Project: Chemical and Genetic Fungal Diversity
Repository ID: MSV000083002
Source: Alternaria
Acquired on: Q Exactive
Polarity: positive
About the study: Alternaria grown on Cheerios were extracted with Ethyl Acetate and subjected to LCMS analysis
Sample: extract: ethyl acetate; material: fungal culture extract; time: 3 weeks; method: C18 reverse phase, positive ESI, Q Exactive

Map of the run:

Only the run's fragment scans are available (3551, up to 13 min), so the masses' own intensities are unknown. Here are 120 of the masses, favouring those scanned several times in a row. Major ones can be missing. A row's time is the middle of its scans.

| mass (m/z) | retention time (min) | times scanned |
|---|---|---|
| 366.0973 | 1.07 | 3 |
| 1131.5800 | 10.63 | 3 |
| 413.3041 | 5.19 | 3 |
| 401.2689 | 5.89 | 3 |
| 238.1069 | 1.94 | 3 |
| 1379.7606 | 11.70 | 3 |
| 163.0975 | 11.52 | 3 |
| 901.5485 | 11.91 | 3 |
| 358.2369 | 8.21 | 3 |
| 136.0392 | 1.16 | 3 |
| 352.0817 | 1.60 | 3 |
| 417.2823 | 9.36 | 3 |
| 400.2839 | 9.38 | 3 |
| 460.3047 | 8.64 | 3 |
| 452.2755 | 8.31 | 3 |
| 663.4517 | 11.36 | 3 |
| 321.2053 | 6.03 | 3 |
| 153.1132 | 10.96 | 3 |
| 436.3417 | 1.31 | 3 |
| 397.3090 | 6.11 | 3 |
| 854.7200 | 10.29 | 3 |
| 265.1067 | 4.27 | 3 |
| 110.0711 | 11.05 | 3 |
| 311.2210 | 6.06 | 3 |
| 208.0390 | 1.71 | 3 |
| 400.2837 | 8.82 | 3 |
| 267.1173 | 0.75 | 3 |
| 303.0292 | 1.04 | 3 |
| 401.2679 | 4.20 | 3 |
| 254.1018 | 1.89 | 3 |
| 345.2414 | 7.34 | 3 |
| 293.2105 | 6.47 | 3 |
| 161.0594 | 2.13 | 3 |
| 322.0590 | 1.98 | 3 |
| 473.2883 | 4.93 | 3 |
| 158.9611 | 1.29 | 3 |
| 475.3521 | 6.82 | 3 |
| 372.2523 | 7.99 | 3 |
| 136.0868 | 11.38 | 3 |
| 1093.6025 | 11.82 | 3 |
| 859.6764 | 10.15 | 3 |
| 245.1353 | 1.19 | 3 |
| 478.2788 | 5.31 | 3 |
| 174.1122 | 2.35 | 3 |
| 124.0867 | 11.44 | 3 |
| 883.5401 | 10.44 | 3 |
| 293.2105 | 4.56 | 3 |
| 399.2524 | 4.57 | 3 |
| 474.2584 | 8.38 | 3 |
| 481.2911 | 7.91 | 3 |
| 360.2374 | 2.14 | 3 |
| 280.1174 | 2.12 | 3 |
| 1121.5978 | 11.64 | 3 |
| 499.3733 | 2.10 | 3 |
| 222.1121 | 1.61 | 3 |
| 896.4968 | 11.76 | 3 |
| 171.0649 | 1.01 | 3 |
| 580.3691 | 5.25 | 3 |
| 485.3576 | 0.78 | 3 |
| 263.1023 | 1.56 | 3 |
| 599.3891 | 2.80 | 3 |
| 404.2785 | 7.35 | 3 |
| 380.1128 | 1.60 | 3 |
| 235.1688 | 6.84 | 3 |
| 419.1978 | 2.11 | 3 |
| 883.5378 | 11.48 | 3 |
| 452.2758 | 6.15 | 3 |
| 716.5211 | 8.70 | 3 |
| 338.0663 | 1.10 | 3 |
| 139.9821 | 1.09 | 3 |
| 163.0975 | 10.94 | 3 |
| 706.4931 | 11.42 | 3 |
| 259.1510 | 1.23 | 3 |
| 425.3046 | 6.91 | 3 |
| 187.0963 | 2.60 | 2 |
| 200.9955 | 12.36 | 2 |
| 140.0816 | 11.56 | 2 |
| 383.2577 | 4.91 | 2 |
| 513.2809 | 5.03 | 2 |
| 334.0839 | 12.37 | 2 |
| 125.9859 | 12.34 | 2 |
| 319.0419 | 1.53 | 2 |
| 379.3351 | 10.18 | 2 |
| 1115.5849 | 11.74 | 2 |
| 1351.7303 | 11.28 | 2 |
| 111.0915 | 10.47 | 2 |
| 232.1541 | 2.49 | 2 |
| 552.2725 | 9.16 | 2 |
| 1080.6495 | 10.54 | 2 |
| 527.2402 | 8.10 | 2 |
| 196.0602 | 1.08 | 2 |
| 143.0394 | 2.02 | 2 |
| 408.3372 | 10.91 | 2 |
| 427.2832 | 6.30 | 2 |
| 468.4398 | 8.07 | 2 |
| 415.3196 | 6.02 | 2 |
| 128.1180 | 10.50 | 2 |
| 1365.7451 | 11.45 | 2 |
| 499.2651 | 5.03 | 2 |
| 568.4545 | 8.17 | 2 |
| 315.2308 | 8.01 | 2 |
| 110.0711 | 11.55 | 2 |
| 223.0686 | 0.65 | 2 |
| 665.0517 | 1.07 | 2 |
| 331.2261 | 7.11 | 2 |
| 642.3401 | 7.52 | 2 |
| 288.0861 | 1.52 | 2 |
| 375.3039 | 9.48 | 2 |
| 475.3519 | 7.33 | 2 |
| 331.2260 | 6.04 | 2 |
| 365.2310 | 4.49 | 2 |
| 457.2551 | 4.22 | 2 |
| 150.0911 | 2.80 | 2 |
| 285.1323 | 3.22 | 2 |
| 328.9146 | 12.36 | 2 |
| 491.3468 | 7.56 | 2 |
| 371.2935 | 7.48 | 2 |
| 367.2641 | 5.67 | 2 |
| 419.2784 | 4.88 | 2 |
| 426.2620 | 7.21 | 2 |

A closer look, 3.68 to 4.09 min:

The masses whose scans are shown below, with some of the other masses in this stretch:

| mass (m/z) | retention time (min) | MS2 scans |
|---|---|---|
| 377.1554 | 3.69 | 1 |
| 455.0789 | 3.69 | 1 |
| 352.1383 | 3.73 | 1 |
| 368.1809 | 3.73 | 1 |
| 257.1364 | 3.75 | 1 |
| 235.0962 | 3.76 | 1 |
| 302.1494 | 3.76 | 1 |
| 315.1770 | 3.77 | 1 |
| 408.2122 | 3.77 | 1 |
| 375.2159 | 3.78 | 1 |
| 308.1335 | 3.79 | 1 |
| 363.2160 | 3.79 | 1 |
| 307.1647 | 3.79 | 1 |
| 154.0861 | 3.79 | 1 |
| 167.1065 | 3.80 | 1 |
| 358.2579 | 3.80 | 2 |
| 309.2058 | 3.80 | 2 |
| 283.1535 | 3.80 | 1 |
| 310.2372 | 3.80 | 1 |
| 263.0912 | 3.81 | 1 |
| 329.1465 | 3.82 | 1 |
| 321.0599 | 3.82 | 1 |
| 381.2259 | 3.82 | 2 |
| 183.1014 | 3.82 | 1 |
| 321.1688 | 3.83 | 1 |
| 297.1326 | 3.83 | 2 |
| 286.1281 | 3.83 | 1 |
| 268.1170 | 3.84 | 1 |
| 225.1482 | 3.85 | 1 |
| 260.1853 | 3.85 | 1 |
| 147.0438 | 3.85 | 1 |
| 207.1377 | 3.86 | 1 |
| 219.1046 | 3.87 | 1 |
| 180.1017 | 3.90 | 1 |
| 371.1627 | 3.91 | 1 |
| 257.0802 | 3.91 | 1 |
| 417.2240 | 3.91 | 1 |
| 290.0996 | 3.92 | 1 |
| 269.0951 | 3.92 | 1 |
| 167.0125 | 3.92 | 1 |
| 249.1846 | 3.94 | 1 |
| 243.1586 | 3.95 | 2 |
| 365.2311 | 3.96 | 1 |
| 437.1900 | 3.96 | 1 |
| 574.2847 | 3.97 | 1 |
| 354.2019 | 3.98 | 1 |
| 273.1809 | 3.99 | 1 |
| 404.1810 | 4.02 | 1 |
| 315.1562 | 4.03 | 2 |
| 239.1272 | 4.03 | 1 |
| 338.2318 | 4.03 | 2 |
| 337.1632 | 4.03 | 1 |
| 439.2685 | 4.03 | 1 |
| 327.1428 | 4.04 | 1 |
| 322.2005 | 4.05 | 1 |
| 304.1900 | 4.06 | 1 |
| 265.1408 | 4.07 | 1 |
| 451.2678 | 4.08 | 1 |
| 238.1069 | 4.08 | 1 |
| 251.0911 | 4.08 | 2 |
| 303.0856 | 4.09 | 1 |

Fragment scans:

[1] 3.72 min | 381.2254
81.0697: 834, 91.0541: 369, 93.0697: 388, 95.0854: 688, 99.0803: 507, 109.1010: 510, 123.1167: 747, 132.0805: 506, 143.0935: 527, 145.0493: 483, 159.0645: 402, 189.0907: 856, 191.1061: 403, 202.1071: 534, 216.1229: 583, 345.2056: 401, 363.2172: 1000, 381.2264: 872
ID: Neutral losses: 2 H2O to 345.2056. Low-mass fragments fit 145.0493 C6H9O4+, 132.0805 C9H10N+, 123.1167 C9H15+, 109.1010 C8H13+, 99.0803 C6H11O+, 95.0854 C7H11+, 93.0697 C7H9+, 91.0541 C7H7+, 81.0697 C6H9+. Possible markers: 91.0541 (benzyl or tropylium).

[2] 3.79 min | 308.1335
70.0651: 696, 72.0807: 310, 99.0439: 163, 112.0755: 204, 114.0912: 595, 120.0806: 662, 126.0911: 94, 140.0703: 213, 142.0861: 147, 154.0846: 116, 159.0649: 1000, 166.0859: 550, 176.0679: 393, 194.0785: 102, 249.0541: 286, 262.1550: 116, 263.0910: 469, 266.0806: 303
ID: The ion is C12H22NO8+. A better scan would help confirm this.
Peak assignments:
- 166.0859 C9H12NO2+
- 159.0649 C7H11O4+
- 99.0439 C5H7O2+

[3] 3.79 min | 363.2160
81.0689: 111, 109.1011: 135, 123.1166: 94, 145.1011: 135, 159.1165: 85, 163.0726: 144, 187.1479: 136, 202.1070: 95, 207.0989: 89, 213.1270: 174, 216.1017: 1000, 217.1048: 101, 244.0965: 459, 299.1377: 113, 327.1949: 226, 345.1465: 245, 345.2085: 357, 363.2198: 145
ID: Likely formula C21H30O5 ([M+H]+, ion C21H31O5+). Some main peaks are unassigned, so the spectrum may be mixed.

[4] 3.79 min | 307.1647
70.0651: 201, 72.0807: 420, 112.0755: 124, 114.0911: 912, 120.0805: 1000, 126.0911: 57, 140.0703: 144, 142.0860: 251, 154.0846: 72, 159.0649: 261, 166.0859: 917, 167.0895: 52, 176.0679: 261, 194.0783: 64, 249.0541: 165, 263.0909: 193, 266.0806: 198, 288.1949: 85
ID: Low-mass fragments fit 159.0649 C7H11O4+, 142.0860 C7H12NO2+, 140.0703 C7H10NO2+, 126.0911 C7H12NO+, 120.0805 C8H10N+, 114.0911 C6H12NO+, 112.0755 C6H10NO+, 72.0807 C4H10N+, 70.0651 C4H8N+. Possible markers: 120.0805 (phenylalanine immonium), 70.0651 (proline immonium). Tentative formulas, best first: C16H23N2O4+ 0.33. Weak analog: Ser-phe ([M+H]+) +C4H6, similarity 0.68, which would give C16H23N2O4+.

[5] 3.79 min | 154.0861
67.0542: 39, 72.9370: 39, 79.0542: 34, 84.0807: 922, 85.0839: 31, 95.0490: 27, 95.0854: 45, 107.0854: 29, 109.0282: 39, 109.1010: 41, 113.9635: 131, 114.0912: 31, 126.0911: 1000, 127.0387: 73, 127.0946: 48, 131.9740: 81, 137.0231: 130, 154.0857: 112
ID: The ion is C8H12NO2+.
Peak assignments:
- 154.0857 C8H12NO2+ precursor
- 126.0911 C7H12NO+ (loss of CO)
- 95.0854 C7H11+ (loss of CHNO2)
- 84.0807 C5H10N+ (loss of C3H2O2)
Possible structures for C8H13NO3 [M+H-H2O]+ (probability):
- 1-Acetamidocyclopentanecarboxylic acid, CC(=O)NC1(C(=O)O)CCCC1, p=0.32
- other, p=0.68

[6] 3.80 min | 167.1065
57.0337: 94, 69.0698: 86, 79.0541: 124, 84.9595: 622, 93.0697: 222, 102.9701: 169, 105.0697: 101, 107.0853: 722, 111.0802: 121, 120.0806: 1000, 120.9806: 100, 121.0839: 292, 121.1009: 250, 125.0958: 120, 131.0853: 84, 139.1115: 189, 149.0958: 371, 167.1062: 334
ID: Neutral losses: H2O to 149.0958, CO to 139.1115, CH2O2 to 121.1009, C2H4O2 to 107.0853. Low-mass fragments fit 149.0958 C10H13O+, 139.1115 C9H15O+, 125.0958 C8H13O+, 121.1009 C9H13+, 120.0806 C8H10N+, 111.0802 C7H11O+, 107.0853 C8H11+, 105.0697 C8H9+, 93.0697 C7H9+, 79.0541 C6H7+, 69.0698 C5H9+, 57.0337 C3H5O+. Possible markers: 120.0806 (phenylalanine immonium).

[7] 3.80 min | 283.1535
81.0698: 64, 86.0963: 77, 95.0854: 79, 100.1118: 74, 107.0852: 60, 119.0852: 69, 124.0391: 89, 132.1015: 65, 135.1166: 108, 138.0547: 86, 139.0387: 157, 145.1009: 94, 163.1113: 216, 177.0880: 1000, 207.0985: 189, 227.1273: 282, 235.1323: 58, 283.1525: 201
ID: Best ion formula, uncertain: C15H23O5+. Some main peaks are unassigned, so the spectrum may be mixed.

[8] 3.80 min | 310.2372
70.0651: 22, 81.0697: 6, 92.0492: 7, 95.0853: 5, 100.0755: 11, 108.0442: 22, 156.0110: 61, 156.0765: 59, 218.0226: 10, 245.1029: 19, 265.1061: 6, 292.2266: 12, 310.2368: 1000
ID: The ion is C18H32NO3+. A better scan would help confirm this.

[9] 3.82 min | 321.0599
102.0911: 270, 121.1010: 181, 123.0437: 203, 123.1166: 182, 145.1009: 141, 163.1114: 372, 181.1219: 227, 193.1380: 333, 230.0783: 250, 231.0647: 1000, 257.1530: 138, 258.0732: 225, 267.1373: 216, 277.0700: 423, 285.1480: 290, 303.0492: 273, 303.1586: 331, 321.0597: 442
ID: The ion is C15H13O8+. A better scan would help confirm this.

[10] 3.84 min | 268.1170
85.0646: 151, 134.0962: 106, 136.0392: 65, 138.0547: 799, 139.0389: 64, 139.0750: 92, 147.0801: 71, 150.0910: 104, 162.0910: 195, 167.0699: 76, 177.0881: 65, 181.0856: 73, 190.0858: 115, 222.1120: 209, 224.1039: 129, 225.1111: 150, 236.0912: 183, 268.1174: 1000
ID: The ion is C13H18NO5+. A better scan would help confirm this.
Peak assignments:
- 268.1174 C13H18NO5+ precursor
- 236.0912 C12H14NO4+ (loss of CH4O)
- 225.1111 C12H17O4+ (loss of HNCO)
- 224.1039 C12H16O4+•
- 222.1120 C12H16NO3+ (loss of CH2O2)
- 190.0858 C11H12NO2+ (loss of C2H6O3)
- 181.0856 C10H13O3+ (loss of C3H5NO2)
- 167.0699 C9H11O3+
- 162.0910 C10H12NO+
- 150.0910 C9H12NO+
- 147.0801 C10H11O+
- 139.0750 C8H11O2+
- 139.0389 C7H7O3+
- 138.0547 C7H8NO2+
- 136.0392 C7H6NO2+
- 134.0962 C9H12N+
- 85.0646 C5H9O+

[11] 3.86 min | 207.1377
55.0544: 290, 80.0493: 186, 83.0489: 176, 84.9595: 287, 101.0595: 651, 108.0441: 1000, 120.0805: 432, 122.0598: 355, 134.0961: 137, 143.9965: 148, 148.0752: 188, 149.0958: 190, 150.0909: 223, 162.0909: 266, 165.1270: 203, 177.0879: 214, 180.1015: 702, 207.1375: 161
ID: Neutral losses: C2H2O to 165.1270. Low-mass fragments fit 165.1270 C11H17O+, 150.0909 C9H12NO+, 149.0958 C10H13O+, 134.0961 C9H12N+, 101.0595 C5H9O2+, 83.0489 C5H7O+, 55.0544 C4H7+.

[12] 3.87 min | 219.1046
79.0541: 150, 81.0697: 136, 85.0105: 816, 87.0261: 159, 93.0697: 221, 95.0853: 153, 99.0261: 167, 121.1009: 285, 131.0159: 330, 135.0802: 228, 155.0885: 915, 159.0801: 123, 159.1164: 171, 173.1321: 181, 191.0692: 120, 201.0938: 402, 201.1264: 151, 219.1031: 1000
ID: The ion is C10H19O3S+.
Peak assignments:
- 219.1031 C10H19O3S+ precursor
- 201.0938 C10H17O2S+ (loss of H2O)
- 155.0885 C9H15S+ (loss of CH2O2 + H2O)
- 135.0802 C9H11O+
- 131.0159 C5H7O2S+ (loss of C5H12O)
- 121.1009 C9H13+
- 99.0261 C5H7S+
- 95.0853 C7H11+
- 93.0697 C7H9+
- 87.0261 C4H7S+
- 85.0105 C4H5S+
- 81.0697 C6H9+
- 79.0541 C6H7+

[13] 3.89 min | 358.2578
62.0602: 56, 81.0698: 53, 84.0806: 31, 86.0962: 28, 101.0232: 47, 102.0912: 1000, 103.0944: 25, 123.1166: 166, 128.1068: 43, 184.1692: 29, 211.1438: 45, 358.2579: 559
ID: Best ion formula, uncertain: C19H36NO5+.
Peak assignments:
- 358.2579 C19H36NO5+ precursor
- 128.1068 C7H14NO+
- 123.1166 C9H15+
- 102.0912 C5H12NO+
- 101.0232 C4H5O3+
- 81.0698 C6H9+
- 62.0602 C2H8NO+
Possible structures for C19H35NO5 [M+H]+ (probability):
- CCCCOC(=O)CCC(=O)OC1CC(C)(C)N(CCO)C(C)(C)C1 (in silico), p=0.12
- other, p=0.88

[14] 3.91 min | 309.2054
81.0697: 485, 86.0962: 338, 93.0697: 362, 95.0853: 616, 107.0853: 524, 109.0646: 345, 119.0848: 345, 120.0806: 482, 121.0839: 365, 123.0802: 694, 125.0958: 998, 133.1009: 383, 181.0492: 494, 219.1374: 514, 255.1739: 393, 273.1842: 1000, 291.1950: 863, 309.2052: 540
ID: Neutral losses: H2O to 291.1950, 2 H2O to 273.1842, 3 H2O to 255.1739. Low-mass fragments fit 133.1009 C10H13+, 125.0958 C8H13O+, 123.0802 C8H11O+, 120.0806 C8H10N+, 119.0848 C9H11+, 109.0646 C7H9O+, 107.0853 C8H11+, 95.0853 C7H11+, 93.0697 C7H9+, 86.0962 C5H12N+, 81.0697 C6H9+. Possible markers: 120.0806 (phenylalanine immonium), 86.0962 (leucine or isoleucine immonium).

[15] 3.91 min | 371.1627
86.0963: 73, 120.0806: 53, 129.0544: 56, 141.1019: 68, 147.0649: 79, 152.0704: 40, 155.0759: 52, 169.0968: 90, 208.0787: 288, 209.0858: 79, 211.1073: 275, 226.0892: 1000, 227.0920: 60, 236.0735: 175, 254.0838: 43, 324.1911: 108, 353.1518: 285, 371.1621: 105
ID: Neutral losses: H2O to 353.1518. Tentative formulas, best first: C17H27N2O5S+ 0.77. If right, neutral C17H26N2O5S, [M+H]+. Under C17H27N2O5S+: fragment formulas: 353.1518 C17H25N2O4S+, 254.0838 C12H16NO3S+, 236.0735 C12H14NO2S+, 226.0892 C11H16NO2S+, 211.1073 C10H15N2O3+, 208.0787 C11H14NOS+, 169.0968 C8H13N2O2+, 152.0704 C8H10NO2+, 147.0649 C6H11O4+, 141.1019 C7H13N2O+, 129.0544 C6H9O3+, 120.0806 C8H10N+, 86.0963 C5H12N+.

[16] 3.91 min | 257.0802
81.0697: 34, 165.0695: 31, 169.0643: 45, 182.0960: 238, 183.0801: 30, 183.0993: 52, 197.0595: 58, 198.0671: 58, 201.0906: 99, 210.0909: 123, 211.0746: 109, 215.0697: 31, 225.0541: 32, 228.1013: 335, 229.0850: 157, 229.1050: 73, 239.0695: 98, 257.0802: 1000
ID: The ion is C15H13O4+.

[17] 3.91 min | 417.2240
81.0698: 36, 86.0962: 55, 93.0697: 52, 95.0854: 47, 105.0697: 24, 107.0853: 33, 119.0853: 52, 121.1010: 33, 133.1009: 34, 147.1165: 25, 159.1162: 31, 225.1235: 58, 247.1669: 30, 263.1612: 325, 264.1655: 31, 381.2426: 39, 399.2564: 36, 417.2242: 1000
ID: Low-mass fragments fit 159.1162 C12H15+, 147.1165 C11H15+, 133.1009 C10H13+, 121.1010 C9H13+, 119.0853 C9H11+, 107.0853 C8H11+, 105.0697 C8H9+, 95.0854 C7H11+, 93.0697 C7H9+, 86.0962 C5H12N+, 81.0698 C6H9+. Possible markers: 86.0962 (leucine or isoleucine immonium).

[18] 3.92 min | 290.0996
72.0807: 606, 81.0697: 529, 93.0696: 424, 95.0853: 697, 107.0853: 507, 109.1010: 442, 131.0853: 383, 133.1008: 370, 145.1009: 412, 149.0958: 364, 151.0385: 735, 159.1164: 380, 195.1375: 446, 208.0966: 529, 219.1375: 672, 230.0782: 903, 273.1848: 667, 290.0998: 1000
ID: Best ion formula, uncertain: C13H17NNaO5+. A better scan would help confirm this.
Peak assignments:
- 290.0998 C13H17NNaO5+ precursor
- 230.0782 C11H13NNaO3+ (loss of C2H4O2)
- 208.0966 C11H14NO3+ (loss of C2H3NaO2)
- 159.1164 C12H15+
- 151.0385 C8H7O3+
- 149.0958 C10H13O+
- 145.1009 C11H13+
- 133.1008 C10H13+
- 131.0853 C10H11+
- 109.1010 C8H13+
- 107.0853 C8H11+
- 95.0853 C7H11+
- 93.0696 C7H9+
- 81.0697 C6H9+
- 72.0807 C4H10N+

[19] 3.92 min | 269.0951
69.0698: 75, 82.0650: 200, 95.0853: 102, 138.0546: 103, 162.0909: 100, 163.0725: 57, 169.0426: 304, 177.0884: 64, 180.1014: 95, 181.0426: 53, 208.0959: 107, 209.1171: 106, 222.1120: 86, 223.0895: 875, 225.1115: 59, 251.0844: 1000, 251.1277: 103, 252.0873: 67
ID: Likely formula C12H16N2O3S ([M+H]+, ion C12H17N2O3S+).
Peak assignments:
- 251.0844 C12H15N2O2S+ (loss of H2O)
- 223.0895 C11H15N2OS+ (loss of CH2O2)
- 222.1120 C12H16NO3+ (loss of HNS)
- 209.1171 C12H17O3+ (loss of N2S)
- 208.0959 C11H14NO3+ (loss of CH3NS)
- 181.0426 C8H9N2OS+ (loss of C4H8O2)
- 180.1014 C10H14NO2+ (loss of C2H3NOS)
- 169.0426 C7H9N2OS+
- 162.0909 C10H12NO+
- 138.0546 C7H8NO2+
- 95.0853 C7H11+
- 82.0650 C5H8N+
- 69.0698 C5H9+

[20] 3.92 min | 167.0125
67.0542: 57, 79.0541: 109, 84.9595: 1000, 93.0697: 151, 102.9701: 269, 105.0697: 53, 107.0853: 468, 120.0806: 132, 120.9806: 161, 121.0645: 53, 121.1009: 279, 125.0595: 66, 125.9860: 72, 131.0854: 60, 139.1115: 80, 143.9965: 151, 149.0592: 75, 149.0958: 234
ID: Likely calcium adduct ion: CaC5H7N2O2+. A better scan would help confirm this.

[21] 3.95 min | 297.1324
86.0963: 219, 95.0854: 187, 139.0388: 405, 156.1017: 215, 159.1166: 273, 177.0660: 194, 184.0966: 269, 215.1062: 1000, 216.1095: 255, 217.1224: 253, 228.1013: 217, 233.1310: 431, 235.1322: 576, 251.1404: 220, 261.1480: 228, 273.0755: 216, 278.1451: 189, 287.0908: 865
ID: Low-mass fragments fit 159.1166 C12H15+, 156.1017 C8H14NO2+, 139.0388 C7H7O3+, 95.0854 C7H11+, 86.0963 C5H12N+. Possible markers: 86.0963 (leucine or isoleucine immonium).

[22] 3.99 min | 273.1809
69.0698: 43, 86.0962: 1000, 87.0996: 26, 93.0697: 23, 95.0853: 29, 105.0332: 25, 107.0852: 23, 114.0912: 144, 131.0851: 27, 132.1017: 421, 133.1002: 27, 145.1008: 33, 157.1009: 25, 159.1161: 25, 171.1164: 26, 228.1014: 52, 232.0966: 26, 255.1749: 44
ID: Likely formula C13H24N2O4 ([M+H]+, ion C13H25N2O4+). Likely class: Carboxylic acids and derivatives.
Peak assignments:
- 132.1017 C6H14NO2+
- 114.0912 C6H12NO+
- 86.0962 C5H12N+
- 69.0698 C5H9+

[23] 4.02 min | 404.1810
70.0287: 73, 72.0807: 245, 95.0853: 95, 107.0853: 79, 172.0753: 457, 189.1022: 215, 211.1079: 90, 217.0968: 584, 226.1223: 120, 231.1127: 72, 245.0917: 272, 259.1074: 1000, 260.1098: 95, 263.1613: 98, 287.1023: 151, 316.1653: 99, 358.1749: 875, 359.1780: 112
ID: Likely formula C20H25N3O6 ([M+H]+, ion C20H26N3O6+).
Peak assignments:
- 358.1749 C19H24N3O4+ (loss of CH2O2)
- 316.1653 C17H22N3O3+ (loss of C3H4O3)
- 287.1023 C15H15N2O4+
- 259.1074 C14H15N2O3+
- 245.0917 C13H13N2O3+
- 231.1127 C13H15N2O2+
- 226.1223 C15H16NO+
- 217.0968 C12H13N2O2+
- 211.1079 C10H15N2O3+
- 189.1022 C11H13N2O+
- 172.0753 C11H10NO+
- 107.0853 C8H11+
- 95.0853 C7H11+
- 72.0807 C4H10N+
- 70.0287 C3H4NO+

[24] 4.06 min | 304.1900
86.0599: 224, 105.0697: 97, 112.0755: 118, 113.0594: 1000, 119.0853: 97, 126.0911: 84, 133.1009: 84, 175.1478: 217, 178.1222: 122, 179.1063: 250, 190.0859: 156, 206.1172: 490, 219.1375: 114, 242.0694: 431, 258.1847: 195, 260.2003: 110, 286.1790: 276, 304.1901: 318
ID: The ion is C18H26NO3+.
Peak assignments:
- 304.1901 C18H26NO3+ precursor
- 286.1790 C18H24NO2+ (loss of H2O)
- 260.2003 C17H26NO+ (loss of CO2)
- 258.1847 C17H24NO+ (loss of CH2O2)
- 219.1375 C14H19O2+ (loss of C4H7NO)
- 206.1172 C12H16NO2+ (loss of C6H10O)
- 190.0859 C11H12NO2+
- 179.1063 C11H15O2+
- 178.1222 C11H16NO+
- 175.1478 C13H19+
- 133.1009 C10H13+
- 126.0911 C7H12NO+
- 119.0853 C9H11+
- 113.0594 C6H9O2+
- 112.0755 C6H10NO+
- 105.0697 C8H9+
- 86.0599 C4H8NO+

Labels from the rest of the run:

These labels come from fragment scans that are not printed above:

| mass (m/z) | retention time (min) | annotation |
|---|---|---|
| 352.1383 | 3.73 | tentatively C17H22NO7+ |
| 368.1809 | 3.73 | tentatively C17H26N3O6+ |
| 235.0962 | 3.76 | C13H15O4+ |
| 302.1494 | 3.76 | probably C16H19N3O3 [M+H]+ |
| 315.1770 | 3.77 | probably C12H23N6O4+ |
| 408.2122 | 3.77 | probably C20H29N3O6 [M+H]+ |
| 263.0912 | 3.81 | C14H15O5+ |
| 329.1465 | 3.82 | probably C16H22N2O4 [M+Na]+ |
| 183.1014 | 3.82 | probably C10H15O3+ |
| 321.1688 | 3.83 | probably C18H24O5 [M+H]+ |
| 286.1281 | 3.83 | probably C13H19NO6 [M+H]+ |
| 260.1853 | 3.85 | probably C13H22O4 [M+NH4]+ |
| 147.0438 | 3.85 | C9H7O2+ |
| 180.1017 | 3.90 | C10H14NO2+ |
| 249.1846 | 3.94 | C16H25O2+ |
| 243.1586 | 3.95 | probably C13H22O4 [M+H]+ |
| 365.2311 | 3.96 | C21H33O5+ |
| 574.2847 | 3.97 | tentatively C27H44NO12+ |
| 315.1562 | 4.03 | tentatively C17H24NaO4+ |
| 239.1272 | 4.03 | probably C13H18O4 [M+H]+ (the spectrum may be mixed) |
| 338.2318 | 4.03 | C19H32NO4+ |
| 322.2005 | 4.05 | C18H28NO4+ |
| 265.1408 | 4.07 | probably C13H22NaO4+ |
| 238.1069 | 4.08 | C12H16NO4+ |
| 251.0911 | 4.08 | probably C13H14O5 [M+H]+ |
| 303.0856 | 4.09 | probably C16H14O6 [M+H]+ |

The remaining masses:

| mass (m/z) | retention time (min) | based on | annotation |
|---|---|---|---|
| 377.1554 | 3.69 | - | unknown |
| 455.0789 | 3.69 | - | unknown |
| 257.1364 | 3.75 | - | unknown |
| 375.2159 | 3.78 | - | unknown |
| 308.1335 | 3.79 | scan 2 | probably C12H22NO8+ |
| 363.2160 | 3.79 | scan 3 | probably C21H30O5 [M+H]+ (the spectrum may be mixed) |
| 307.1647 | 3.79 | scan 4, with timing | probably [M+H]+ of the molecule that gives 329.1465 (C16H22N2O4) |
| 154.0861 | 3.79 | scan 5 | C8H12NO2+ |
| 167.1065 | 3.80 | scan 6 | unknown |
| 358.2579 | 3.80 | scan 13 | tentatively C19H36NO5+ |
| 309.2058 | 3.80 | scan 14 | unknown |
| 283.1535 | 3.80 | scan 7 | tentatively C15H23O5+ (the spectrum may be mixed) |
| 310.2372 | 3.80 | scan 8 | probably C18H32NO3+ |
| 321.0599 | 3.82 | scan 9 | probably C15H13O8+ |
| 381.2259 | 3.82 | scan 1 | unknown |
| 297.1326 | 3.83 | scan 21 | unknown |
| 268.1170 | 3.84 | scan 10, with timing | probably [M+H-H2O]+ of the molecule that gives 286.1281 (C13H19NO6) |
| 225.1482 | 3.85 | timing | probably [M+H-H2O]+ of the molecule that gives 260.1853 (C13H22O4) |
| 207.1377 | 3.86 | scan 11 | unknown |
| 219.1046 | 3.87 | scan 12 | C10H19O3S+ |
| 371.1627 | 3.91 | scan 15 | unknown |
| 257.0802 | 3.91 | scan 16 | probably C15H13O4+ |
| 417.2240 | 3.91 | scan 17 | unknown |
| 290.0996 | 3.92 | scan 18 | tentatively C13H17NNaO5+ |
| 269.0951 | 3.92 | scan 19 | probably C12H16N2O3S [M+H]+ |
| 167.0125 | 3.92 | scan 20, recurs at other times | probably a calcium adduct ion (perhaps background, or a peak's tail) |
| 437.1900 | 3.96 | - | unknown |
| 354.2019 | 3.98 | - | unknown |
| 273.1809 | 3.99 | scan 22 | probably C13H24N2O4 [M+H]+ |
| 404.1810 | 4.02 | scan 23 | probably C20H25N3O6 [M+H]+ |
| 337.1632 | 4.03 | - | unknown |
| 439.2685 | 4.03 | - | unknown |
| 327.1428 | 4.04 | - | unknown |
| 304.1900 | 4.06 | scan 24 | C18H26NO3+ |
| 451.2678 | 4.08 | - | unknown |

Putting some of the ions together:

- At 3.82 min, 2 masses probably come from one molecule, C16H22N2O4: 329.1465 [M+Na]+ and 307.1647 [M+H]+.
- At 3.83 min, 2 masses probably come from one molecule, C13H19NO6: 286.1281 [M+H]+ and 268.1170 [M+H-H2O]+.
- At 3.85 min, 2 masses probably come from one molecule, C13H22O4: 260.1853 [M+NH4]+ and 225.1482 [M+H-H2O]+.